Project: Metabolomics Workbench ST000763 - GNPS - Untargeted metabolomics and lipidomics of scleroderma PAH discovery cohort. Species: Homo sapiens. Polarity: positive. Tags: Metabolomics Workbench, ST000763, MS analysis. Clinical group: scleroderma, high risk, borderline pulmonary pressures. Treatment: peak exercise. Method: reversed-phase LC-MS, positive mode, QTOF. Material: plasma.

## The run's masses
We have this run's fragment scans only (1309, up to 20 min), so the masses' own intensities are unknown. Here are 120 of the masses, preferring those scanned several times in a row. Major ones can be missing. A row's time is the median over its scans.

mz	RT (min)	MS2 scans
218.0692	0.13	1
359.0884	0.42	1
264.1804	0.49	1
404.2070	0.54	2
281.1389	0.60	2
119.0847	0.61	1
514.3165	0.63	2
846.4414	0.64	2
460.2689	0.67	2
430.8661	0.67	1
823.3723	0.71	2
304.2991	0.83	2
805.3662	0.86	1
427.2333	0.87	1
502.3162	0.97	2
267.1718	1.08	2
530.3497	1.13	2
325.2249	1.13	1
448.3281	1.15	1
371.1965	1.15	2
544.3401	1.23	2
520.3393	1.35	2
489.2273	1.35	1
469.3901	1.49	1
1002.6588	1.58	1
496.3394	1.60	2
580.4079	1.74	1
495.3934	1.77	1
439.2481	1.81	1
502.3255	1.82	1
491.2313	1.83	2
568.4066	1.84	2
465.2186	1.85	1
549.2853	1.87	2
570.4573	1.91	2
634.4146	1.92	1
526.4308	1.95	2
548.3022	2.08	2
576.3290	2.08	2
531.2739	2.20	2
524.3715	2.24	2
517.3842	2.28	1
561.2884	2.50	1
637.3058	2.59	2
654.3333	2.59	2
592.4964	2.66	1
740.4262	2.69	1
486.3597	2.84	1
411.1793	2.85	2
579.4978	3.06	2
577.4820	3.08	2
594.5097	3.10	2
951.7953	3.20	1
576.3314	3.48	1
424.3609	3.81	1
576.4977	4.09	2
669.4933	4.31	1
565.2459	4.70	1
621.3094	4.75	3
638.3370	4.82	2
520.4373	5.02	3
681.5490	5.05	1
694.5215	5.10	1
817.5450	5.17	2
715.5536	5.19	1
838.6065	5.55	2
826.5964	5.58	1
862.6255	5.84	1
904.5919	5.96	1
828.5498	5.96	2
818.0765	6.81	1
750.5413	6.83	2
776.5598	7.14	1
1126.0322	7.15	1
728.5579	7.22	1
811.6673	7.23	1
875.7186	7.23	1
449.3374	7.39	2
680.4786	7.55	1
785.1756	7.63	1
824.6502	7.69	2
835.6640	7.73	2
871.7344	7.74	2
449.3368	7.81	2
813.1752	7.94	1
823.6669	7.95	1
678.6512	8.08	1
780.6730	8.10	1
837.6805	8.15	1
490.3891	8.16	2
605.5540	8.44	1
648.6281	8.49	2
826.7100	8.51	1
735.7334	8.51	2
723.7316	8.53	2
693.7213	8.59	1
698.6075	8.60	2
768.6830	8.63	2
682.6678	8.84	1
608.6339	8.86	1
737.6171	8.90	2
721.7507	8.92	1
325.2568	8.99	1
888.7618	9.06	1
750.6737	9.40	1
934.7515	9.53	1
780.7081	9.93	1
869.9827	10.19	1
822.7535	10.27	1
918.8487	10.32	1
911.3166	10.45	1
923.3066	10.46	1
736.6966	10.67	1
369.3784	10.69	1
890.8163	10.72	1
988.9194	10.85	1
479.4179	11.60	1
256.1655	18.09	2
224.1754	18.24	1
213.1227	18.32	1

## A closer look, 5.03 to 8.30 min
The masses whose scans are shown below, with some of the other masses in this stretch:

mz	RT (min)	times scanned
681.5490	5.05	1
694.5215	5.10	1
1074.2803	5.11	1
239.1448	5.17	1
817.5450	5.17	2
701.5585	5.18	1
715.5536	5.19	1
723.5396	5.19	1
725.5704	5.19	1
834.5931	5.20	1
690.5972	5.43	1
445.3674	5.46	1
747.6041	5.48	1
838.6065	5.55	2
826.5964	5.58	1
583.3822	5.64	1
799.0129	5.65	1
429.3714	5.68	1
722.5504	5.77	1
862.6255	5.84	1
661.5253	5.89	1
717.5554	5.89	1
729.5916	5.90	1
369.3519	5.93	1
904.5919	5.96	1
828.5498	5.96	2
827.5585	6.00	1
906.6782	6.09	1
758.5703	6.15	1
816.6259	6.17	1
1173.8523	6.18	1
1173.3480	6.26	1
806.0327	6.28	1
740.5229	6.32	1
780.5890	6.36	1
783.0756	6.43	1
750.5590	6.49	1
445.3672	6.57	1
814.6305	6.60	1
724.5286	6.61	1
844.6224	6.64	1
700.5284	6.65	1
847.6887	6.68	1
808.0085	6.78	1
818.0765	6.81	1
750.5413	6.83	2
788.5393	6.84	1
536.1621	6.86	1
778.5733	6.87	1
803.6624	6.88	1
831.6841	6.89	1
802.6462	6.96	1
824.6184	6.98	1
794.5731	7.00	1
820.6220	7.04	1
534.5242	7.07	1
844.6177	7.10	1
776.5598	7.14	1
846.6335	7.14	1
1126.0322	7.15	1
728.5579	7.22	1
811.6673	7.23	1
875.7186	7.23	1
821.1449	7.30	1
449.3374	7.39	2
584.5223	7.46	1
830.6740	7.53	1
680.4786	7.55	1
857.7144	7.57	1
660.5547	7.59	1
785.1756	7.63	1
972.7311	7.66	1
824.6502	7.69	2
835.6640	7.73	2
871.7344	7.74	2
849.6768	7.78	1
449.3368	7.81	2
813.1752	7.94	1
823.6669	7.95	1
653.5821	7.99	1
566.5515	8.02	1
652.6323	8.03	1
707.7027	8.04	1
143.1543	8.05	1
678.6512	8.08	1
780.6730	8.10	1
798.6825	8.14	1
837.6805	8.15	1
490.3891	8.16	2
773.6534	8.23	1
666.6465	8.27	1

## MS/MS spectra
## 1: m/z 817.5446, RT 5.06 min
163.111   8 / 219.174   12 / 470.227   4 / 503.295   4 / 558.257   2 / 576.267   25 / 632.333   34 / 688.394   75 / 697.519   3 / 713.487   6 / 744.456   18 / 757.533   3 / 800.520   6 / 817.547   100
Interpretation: Tentative composition C48H73N4O7+. A better scan would help confirm this. (p = 0.66).
Peak formulas, by exact mass:
219.174 C15H23O+
470.227 C25H32N3O6+
503.295 C31H39N2O4+
632.333 C36H46N3O7+
688.394 C40H54N3O7+
744.456 C44H62N3O7+
757.533 C46H69N4O5+
800.520 C48H70N3O7+
817.547 C48H73N4O7+ (precursor)

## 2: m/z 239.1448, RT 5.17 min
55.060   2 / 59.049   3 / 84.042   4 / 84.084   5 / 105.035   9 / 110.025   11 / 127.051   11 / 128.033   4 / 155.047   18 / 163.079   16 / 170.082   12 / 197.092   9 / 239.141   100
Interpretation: Low-mass fragments fit 59.049 C3H7O+. No formula scored well. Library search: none.

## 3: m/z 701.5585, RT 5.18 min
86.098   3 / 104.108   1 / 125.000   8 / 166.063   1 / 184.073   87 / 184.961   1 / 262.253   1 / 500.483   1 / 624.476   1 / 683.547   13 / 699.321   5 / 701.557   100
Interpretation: sphingomyelin; SM 34:2;O2; C39H77N2O6P; [M+H]+. Only the total of carbons and double bonds is known.
Peak formulas, by exact mass:
125.000 C2H6O4P+
184.073 C5H15NO4P+
683.547 C39H76N2O5P+
701.557 C39H78N2O6P+ (precursor)

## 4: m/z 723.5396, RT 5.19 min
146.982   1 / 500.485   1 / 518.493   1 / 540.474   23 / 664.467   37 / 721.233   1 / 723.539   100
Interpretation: Appears at about the same time as scan 3, and together they fit one molecule, C39H77N2O6P, as [M+H]+ there and [M+Na]+ here. Tentatively the lipid SM 34:2;O2 (C39H77N2O6P, [M+Na]+). (p = 0.55).
Peak formulas, by exact mass:
540.474 C34H63NNaO2+
664.467 C36H68NNaO6P+
723.539 C39H77N2NaO6P+ (precursor)

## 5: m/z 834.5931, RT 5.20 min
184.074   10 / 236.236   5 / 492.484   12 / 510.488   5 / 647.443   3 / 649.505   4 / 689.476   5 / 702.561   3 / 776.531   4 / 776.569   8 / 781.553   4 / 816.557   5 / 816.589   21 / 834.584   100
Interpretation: Neutral losses: H2O to 816.589, C12H20O10 to 510.488. No formula scored well. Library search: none.

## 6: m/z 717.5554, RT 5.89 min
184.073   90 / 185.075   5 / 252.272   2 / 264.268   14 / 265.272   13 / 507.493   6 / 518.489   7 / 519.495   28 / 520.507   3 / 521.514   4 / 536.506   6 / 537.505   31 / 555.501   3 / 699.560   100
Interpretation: Tentative composition C39H78N2O7P+. (p = 0.72).
Peak formulas, by exact mass:
184.073 C5H15NO4P+
264.268 C18H34N+
507.493 C37H63+
519.495 C38H63+
536.506 C34H66NO3+
537.505 C38H65O+

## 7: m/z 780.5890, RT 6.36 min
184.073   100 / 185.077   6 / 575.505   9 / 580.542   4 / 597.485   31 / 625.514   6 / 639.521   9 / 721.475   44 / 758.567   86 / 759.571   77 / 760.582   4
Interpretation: Tentative composition C43H84NNaO7P+. This spectrum alone may not be enough to confirm it.

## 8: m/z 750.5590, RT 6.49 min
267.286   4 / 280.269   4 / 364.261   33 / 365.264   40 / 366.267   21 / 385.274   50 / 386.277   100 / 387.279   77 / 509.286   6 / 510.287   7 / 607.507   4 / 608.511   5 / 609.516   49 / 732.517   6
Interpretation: Tentative composition C40H81NO9P+. A better scan would help confirm this. (p = 0.52).
Peak formulas, by exact mass:
364.261 C18H39NO4P+
366.267 C21H36NO4+
509.286 C24H46O9P+
510.287 C23H45NO9P+
607.507 C34H72O6P+

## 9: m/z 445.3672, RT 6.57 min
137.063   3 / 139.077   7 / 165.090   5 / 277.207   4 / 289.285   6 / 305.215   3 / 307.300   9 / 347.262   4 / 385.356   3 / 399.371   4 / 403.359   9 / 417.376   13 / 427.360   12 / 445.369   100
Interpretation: Tentative composition C29H49O3+.

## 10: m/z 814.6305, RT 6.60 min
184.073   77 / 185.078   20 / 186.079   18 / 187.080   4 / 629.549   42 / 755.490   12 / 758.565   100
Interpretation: [M+H]+ of PC 38:2, C46H88NO8P (rule-based lipid annotation). Sum composition; the individual chains are not resolved.
Peak formulas, by exact mass:
184.073 C5H15NO4P+
629.549 C41H73O4+

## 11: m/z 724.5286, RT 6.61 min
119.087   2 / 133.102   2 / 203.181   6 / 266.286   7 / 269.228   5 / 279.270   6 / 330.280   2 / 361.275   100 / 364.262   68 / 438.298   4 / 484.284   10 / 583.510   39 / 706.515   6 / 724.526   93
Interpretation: Tentatively the lipid PE O-36:5 (C41H74NO7P, [M+H]+). (p = 0.59).
Peak formulas, by exact mass:
203.181 C15H23+
266.286 C18H36N+
269.228 C20H29+
279.270 C19H35O+
361.275 C23H37O3+
484.284 C25H43NO6P+
583.510 C39H67O3+
706.515 C41H73NO6P+
724.526 C41H75NO7P+ (precursor)

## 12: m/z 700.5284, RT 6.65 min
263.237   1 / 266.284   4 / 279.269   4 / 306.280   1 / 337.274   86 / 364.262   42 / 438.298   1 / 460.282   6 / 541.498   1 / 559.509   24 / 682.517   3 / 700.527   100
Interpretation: Tentatively the lipid PE O-34:3 (C39H74NO7P, [M+H]+). (p = 0.58).
Peak formulas, by exact mass:
266.284 C18H36N+
279.269 C19H35O+
337.274 C21H37O3+
460.282 C23H43NO6P+
559.509 C37H67O3+
700.527 C39H75NO7P+ (precursor)

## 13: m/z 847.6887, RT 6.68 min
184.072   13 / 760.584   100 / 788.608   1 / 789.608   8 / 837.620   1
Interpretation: Probably PC 39:1, C47H92NO8P, as [M+NH4]+. A better scan would help confirm this. (p = 0.80).
Peak formulas, by exact mass:
184.072 C5H15NO4P+
760.584 C42H83NO8P+
789.608 C43H86N2O8P+

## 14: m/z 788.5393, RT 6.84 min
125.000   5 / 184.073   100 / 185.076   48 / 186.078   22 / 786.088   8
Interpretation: Probably PS 36:2, C42H78NO10P, as [M+H]+. A better scan would help confirm this. (p = 0.76).
Peak formulas, by exact mass:
125.000 C2H6O4P+
184.073 C5H15NO4P+

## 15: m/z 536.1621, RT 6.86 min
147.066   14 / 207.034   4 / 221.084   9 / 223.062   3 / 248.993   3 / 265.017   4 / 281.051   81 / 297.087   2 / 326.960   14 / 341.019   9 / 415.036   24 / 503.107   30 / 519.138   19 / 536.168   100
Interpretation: Reads as siloxane background ion. (p = 0.95)

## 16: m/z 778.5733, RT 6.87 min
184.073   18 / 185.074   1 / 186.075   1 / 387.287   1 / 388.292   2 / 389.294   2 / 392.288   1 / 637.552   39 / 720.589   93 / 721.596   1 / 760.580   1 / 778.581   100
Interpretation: The ion is C45H81NO7P+.

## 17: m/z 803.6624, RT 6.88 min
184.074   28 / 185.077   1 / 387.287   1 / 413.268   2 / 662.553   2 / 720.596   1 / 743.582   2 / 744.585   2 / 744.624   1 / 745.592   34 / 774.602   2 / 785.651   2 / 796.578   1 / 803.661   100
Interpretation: Tentative composition C45H92N2O7P+. A better scan would help confirm this.

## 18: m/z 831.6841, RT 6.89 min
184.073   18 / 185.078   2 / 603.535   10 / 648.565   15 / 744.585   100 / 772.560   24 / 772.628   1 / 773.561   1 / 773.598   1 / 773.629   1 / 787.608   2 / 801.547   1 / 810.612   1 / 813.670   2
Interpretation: Tentative composition C47H94N2O7P+. The selected precursor is its M+2 isotope peak.

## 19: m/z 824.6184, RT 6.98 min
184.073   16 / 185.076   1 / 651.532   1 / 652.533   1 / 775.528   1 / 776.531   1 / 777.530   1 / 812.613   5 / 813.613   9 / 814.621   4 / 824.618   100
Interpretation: Tentative composition C47H87NO8P+. (p = 0.87).
Peak formulas, by exact mass:
184.073 C5H15NO4P+
651.532 C36H76O7P+
652.533 C35H75NO7P+
824.618 C47H87NO8P+ (precursor)

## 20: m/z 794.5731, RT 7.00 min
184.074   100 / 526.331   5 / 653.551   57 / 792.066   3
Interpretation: Tentative composition C45H81NO8P+. (p = 0.89).
Peak formulas, by exact mass:
184.074 C5H15NO4P+
526.331 C28H49NO6P+
653.551 C43H73O4+

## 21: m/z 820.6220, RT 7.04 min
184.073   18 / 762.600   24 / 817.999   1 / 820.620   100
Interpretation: Tentative composition C48H87NO7P+. A better scan would help confirm this.

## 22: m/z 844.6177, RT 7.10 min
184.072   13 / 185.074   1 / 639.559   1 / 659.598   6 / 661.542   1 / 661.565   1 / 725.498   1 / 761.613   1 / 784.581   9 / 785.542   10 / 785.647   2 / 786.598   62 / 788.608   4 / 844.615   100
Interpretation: Likely formula C48H88NO7P ([M+Na]+, ion C48H88NNaO7P+). (p = 0.80). Class: Glycerophospholipids.
Peak formulas, by exact mass:
784.581 C46H82NaO6P+•
785.542 C45H79NaO7P+
786.598 C48H83O6P+•
844.615 C48H88NNaO7P+ (precursor)

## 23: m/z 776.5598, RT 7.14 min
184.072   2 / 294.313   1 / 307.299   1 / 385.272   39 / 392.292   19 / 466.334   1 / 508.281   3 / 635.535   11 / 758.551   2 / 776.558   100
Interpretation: Tentatively the lipid PE O-40:7 (C45H78NO7P, [M+H]+). (p = 0.51).
Peak formulas, by exact mass:
392.292 C20H43NO4P+
508.281 C27H43NO6P+
758.551 C45H77NO6P+
776.558 C45H79NO7P+ (precursor)

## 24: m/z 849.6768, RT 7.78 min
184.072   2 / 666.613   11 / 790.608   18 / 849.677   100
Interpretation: [M+Na]+ of SM 43:2;O2, C48H95N2O6P. (p = 0.99).
Peak formulas, by exact mass:
790.608 C45H86NNaO6P+
849.677 C48H95N2NaO6P+ (precursor)

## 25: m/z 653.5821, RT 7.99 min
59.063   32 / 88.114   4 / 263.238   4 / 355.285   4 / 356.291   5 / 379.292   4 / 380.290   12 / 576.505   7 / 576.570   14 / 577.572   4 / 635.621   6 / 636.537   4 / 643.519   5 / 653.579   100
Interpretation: Tentative composition C39H77N2O5+. A better scan would help confirm this.

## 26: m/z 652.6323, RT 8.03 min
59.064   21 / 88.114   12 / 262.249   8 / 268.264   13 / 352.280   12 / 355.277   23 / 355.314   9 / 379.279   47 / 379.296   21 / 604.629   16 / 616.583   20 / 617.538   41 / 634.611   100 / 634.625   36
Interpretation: Neutral losses: H2O to 634.625, CH4S to 604.629. No formula scored well. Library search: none.

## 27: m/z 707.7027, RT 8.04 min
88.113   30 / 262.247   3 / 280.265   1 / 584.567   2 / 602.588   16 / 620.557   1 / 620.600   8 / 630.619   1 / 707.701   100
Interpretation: Low-mass fragments fit 88.113 C5H14N+. Formula candidates: C45H91N2O3+ 0.16. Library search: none.

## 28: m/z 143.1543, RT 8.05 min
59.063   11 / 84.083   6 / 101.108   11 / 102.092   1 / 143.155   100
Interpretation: Likely formula C8H18N2 ([M+H]+, ion C8H19N2+).

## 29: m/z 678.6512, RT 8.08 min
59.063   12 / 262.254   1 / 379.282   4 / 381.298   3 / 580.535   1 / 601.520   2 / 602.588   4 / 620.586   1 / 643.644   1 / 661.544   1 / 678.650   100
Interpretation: Reads as inorganic or metal-containing ion. A better scan would help confirm this. (p = 0.72)

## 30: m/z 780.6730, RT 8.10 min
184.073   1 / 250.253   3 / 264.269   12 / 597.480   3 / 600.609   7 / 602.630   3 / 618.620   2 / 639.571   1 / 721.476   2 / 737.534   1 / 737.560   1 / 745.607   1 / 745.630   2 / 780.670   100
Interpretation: Likely formula C47H91NO8 ([M+H-H2O]+, ion C47H90NO7+). (p = 1.00).
Peak formulas, by exact mass:
250.253 C17H32N+
264.269 C18H34N+
600.609 C41H78NO+
618.620 C41H80NO2+
780.670 C47H90NO7+ (precursor)

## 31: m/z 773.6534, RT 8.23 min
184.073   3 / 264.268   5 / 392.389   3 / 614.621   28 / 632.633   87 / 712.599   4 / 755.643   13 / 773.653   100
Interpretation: Tentatively the lipid PE-Cer 42:1;O2 (C44H89N2O6P, [M+H]+). (p = 0.70).
Peak formulas, by exact mass:
264.268 C18H34N+
614.621 C42H80NO+
632.633 C42H82NO2+
712.599 C42H83NO5P+
755.643 C44H88N2O5P+
773.653 C44H90N2O6P+ (precursor)

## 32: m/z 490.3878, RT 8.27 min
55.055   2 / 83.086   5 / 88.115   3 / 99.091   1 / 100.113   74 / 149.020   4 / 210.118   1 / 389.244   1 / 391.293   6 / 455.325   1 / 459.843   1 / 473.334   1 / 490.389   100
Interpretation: Tentative composition C30H52NO4+. This spectrum alone may not be enough to confirm it. (p = 0.71).
Peak formulas, by exact mass:
83.086 C6H11+
100.113 C6H14N+
490.389 C30H52NO4+ (precursor)

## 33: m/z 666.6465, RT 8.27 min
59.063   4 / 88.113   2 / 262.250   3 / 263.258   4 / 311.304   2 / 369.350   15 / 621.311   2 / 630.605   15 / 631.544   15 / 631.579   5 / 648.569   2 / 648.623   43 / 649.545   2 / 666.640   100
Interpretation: Reads as inorganic or metal-containing ion. A better scan would help confirm this. (p = 0.78)

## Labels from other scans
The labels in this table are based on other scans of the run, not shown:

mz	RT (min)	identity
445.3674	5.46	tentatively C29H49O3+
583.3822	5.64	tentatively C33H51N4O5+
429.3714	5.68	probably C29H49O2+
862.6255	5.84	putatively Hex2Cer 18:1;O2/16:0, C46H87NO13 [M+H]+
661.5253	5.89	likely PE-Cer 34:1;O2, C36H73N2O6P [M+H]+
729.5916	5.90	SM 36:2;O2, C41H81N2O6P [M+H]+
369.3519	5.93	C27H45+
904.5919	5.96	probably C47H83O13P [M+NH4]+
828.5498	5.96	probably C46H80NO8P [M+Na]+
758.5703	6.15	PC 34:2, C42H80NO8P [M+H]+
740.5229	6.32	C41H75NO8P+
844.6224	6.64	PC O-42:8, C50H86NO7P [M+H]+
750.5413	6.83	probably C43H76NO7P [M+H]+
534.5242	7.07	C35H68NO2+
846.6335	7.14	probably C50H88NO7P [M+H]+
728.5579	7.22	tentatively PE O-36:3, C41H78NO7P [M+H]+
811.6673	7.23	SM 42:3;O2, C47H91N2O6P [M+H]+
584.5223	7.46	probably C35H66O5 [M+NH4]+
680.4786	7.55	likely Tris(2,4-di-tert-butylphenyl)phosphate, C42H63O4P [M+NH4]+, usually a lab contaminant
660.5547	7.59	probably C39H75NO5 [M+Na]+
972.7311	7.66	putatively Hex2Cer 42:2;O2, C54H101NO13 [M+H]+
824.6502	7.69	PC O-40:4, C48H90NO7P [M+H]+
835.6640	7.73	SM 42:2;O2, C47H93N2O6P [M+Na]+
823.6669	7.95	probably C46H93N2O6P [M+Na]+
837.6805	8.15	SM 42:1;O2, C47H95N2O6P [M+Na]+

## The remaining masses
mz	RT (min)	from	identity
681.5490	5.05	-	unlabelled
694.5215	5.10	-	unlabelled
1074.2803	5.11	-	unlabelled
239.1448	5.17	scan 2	unlabelled
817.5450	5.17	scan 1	tentatively C48H73N4O7+
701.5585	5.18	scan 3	SM 34:2;O2, C39H77N2O6P [M+H]+
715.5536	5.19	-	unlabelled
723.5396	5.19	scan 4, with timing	probably [M+Na]+ of the molecule that gives 701.5585 (SM 34:2;O2)
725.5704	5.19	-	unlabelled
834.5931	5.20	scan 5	unlabelled
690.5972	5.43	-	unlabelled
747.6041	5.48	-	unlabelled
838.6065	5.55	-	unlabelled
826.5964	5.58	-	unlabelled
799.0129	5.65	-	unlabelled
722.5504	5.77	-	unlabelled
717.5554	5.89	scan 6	tentatively C39H78N2O7P+
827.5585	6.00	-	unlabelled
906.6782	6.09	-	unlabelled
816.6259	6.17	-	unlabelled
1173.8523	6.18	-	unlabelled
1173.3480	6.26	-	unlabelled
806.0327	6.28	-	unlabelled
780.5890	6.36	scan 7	tentatively C43H84NNaO7P+
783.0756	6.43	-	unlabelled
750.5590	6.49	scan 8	tentatively C40H81NO9P+
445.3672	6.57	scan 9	tentatively C29H49O3+
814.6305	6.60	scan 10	PC 38:2, C46H88NO8P [M+H]+
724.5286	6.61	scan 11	tentatively PE O-36:5, C41H74NO7P [M+H]+
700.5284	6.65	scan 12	tentatively PE O-34:3, C39H74NO7P [M+H]+
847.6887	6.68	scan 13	likely PC 39:1, C47H92NO8P [M+NH4]+
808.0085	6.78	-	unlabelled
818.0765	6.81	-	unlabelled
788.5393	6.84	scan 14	likely PS 36:2, C42H78NO10P [M+H]+
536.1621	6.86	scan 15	probably a siloxane background ion
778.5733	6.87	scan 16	probably C45H81NO7P+
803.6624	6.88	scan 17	tentatively C45H92N2O7P+
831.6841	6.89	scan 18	perhaps an isotope peak of C47H94N2O7P+
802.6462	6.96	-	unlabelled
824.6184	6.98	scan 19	tentatively C47H87NO8P+
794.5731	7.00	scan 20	tentatively C45H81NO8P+
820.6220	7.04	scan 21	tentatively C48H87NO7P+
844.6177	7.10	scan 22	probably C48H88NO7P [M+Na]+
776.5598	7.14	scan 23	tentatively PE O-40:7, C45H78NO7P [M+H]+
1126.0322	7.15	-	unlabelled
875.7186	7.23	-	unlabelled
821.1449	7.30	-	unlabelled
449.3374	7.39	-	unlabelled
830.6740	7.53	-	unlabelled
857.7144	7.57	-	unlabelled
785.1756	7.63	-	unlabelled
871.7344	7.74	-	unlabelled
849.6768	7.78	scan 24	SM 43:2;O2, C48H95N2O6P [M+Na]+
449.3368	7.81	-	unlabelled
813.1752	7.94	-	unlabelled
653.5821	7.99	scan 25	tentatively C39H77N2O5+
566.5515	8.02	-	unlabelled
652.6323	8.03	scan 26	unlabelled
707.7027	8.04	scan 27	unlabelled
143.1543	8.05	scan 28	probably C8H18N2 [M+H]+
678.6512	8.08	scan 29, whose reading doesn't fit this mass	unlabelled
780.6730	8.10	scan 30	probably C47H91NO8 [M+H-H2O]+
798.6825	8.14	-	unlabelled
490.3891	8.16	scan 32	tentatively C30H52NO4+
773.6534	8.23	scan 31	tentatively PE-Cer 42:1;O2, C44H89N2O6P [M+H]+
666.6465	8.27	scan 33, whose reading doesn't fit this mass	unlabelled

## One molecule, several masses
- At 5.18 min, 2 masses probably come from one molecule, SM 34:2;O2 (C39H77N2O6P): 701.5585 [M+H]+ and 723.5396 [M+Na]+.